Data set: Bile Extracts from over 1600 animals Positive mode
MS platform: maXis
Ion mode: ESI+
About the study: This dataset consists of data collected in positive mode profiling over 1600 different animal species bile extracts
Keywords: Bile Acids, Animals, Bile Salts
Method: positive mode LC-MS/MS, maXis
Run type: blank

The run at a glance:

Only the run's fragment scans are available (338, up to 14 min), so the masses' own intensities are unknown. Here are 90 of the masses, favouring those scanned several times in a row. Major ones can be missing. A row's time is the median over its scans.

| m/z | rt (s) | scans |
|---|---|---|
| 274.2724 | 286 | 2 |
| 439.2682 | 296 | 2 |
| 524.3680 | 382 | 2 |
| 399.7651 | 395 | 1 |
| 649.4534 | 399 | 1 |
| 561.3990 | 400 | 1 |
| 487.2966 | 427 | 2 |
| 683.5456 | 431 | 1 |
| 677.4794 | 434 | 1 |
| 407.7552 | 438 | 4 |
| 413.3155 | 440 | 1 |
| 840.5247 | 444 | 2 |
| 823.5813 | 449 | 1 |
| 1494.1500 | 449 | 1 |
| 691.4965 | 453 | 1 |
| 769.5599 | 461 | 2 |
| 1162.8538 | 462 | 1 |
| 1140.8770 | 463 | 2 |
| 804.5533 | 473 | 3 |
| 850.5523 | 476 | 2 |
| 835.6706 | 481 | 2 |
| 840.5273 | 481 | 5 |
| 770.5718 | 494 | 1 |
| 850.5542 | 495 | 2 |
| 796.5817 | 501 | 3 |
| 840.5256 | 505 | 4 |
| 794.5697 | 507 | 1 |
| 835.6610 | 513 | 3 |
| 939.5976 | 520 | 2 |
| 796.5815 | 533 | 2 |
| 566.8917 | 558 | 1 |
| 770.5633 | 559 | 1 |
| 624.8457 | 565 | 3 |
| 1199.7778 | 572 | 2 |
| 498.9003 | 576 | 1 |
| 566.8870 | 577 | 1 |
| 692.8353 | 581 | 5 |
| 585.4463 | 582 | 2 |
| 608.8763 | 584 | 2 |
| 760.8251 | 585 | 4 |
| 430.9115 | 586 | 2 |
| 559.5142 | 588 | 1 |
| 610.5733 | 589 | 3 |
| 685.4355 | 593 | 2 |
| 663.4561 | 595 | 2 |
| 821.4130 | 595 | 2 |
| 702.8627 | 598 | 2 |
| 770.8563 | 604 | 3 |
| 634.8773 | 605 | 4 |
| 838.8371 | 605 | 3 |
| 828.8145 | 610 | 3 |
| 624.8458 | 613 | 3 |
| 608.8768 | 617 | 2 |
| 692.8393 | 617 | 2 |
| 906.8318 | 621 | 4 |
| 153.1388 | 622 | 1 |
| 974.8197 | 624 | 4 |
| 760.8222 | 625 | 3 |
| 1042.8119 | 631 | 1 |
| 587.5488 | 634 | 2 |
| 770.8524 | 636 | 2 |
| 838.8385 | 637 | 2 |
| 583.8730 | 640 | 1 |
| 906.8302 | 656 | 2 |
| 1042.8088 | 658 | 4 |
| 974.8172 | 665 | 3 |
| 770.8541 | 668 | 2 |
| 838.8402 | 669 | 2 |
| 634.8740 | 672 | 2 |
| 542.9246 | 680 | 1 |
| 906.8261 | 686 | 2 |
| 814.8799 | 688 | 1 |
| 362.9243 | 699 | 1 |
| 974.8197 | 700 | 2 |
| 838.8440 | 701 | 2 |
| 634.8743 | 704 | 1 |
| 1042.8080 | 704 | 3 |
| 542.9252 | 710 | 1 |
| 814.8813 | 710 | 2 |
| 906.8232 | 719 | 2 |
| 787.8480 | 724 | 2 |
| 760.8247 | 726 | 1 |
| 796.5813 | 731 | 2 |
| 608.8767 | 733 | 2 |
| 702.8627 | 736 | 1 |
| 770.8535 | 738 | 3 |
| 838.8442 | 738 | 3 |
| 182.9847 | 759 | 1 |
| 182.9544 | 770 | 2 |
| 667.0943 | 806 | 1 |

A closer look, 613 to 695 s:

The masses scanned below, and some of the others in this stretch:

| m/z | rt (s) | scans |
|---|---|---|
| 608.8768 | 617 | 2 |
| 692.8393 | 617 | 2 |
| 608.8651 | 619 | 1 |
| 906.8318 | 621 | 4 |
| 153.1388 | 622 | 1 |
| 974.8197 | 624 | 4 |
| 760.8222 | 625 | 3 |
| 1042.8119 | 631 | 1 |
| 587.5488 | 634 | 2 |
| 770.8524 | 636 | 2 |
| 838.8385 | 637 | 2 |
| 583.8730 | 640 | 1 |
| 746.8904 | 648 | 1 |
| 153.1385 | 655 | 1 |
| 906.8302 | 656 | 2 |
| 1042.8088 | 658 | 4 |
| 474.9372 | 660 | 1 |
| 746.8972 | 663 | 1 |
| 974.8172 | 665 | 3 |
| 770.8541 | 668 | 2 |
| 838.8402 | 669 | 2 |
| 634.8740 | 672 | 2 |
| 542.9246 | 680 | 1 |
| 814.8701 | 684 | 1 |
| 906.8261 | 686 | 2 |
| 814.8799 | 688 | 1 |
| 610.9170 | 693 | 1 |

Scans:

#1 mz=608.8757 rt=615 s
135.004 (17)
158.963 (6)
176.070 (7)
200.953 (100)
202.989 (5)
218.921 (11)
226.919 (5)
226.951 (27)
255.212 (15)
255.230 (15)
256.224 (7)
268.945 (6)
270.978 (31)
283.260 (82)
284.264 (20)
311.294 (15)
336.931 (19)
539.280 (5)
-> Reads as inorganic or metal-containing ion. A better scan would help confirm this. (p = 0.78)

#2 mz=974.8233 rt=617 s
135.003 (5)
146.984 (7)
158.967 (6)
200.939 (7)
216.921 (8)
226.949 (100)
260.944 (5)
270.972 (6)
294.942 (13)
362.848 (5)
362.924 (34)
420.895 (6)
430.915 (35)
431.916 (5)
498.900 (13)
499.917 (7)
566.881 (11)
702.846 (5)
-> Tentative composition C63H108NO6+. A better scan would help confirm this. Much of the strong signal is not assigned to this ion.

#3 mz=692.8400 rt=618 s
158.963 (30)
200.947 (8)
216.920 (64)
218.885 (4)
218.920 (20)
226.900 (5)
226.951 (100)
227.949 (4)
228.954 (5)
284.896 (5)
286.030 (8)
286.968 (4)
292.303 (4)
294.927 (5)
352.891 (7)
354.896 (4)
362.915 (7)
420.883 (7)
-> Reads as inorganic or metal-containing ion. (p = 0.80)

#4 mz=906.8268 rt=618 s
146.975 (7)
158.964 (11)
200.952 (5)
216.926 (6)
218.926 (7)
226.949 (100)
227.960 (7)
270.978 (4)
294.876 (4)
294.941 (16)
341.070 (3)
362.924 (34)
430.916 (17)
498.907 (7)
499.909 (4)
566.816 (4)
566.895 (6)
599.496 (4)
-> Reads as salt cluster ion. A better scan would help confirm this. (p = 0.88)

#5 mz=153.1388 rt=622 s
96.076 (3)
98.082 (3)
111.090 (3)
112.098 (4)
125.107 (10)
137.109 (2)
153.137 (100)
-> The ion is C9H17N2+. A better scan would help confirm this. (p = 0.91).
Peak formulas, by exact mass:
  m/z 111.090 C6H11N2+ (C3H6 lost)
  m/z 125.107 C7H13N2+ (C2H4 lost)
  m/z 137.109 C8H13N2+ (CH4 lost)
  m/z 153.137 C9H17N2+ (precursor)

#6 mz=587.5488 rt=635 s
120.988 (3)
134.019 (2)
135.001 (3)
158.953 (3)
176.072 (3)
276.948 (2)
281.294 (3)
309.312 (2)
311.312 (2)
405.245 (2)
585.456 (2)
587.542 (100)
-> Reads as inorganic or metal-containing ion. A better scan would help confirm this. (p = 0.78)

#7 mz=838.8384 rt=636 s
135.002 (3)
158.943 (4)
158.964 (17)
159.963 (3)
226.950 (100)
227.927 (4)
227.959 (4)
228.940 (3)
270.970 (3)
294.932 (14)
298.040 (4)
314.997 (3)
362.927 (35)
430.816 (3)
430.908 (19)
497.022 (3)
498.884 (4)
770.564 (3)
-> Reads as salt cluster ion. (p = 0.89)

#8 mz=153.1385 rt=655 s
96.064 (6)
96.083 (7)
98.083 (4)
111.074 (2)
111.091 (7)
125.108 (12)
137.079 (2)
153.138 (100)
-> The ion is C9H17N2+. A better scan would help confirm this. (p = 0.98).
Peak formulas, by exact mass:
  m/z 111.091 C6H11N2+ (C3H6 lost)
  m/z 125.108 C7H13N2+ (C2H4 lost)
  m/z 153.138 C9H17N2+ (precursor)

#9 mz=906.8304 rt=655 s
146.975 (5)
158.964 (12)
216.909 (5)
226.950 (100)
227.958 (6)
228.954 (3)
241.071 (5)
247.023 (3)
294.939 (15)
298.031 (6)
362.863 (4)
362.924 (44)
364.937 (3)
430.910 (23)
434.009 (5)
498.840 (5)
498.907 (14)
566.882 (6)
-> Reads as salt cluster ion. A better scan would help confirm this. (p = 0.88)

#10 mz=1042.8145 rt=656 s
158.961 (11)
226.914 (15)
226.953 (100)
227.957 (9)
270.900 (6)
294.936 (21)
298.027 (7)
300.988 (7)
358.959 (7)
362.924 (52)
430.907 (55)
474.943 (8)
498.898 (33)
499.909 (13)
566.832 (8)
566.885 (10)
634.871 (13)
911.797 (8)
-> Probably not a sample metabolite as such: salt cluster ion, C15H11O26F6Na14+. (p = 0.94)

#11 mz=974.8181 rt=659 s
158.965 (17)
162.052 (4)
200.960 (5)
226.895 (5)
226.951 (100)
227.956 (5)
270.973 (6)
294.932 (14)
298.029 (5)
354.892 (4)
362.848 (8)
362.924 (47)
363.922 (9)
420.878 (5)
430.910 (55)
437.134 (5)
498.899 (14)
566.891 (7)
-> Reads as salt cluster ion. (p = 0.65)

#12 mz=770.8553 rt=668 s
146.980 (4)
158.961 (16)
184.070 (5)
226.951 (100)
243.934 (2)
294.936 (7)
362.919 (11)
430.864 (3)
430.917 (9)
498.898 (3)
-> Reads as salt cluster ion. (p = 0.90)

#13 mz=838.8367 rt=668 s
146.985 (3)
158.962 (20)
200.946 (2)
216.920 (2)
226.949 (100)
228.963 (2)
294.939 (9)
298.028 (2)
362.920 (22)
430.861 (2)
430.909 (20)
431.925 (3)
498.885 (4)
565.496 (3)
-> Reads as salt cluster ion. (p = 0.89)

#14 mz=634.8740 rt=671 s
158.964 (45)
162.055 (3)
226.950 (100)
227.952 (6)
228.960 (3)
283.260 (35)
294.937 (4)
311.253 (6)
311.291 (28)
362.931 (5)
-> Reads as salt cluster ion. (p = 0.80)

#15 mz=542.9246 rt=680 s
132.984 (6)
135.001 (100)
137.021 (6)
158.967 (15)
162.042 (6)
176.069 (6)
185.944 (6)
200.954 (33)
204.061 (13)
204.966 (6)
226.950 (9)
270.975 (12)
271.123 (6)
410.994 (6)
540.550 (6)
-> Reads as inorganic or metal-containing ion. A better scan would help confirm this. (p = 0.78)

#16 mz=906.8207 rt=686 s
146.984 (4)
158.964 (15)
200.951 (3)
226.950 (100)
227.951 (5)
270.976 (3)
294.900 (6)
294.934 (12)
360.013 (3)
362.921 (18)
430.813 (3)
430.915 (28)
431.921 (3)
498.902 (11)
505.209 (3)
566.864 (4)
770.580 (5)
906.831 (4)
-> Reads as salt cluster ion. (p = 0.90)

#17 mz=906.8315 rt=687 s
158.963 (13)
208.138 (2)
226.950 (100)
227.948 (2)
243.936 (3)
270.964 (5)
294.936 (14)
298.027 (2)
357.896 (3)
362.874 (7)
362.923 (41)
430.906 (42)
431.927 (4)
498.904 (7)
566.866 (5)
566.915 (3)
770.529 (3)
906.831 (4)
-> Reads as salt cluster ion. A better scan would help confirm this. (p = 0.88)

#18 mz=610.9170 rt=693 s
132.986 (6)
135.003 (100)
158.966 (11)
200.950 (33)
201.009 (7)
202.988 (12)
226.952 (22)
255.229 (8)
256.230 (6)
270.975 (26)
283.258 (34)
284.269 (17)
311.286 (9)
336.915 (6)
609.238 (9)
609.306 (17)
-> Reads as inorganic or metal-containing ion. A better scan would help confirm this. (p = 0.78)

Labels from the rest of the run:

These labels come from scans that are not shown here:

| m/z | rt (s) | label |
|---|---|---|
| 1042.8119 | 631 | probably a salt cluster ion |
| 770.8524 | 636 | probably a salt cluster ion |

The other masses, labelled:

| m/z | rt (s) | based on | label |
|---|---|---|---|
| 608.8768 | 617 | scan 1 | probably an inorganic or metal-containing ion |
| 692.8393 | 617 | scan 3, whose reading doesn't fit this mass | unknown |
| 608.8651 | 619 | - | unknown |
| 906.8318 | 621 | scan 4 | probably a salt cluster ion |
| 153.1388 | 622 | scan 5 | probably C9H17N2+ |
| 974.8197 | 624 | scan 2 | tentatively C63H108NO6+ (the spectrum may be mixed) |
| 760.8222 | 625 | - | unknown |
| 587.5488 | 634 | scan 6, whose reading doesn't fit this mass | unknown |
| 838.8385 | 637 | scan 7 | probably a salt cluster ion |
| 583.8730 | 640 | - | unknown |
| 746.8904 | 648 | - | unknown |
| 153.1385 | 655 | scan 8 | probably C9H17N2+ |
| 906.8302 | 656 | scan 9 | probably a salt cluster ion |
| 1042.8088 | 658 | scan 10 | probably a salt cluster ion |
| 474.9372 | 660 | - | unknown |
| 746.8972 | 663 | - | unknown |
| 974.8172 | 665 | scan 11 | probably a salt cluster ion |
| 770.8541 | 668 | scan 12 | probably a salt cluster ion |
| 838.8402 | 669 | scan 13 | probably a salt cluster ion |
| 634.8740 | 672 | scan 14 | probably a salt cluster ion |
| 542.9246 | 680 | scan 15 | probably an inorganic or metal-containing ion |
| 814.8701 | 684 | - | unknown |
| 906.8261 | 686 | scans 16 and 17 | probably a salt cluster ion |
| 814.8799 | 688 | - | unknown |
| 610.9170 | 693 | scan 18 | probably an inorganic or metal-containing ion |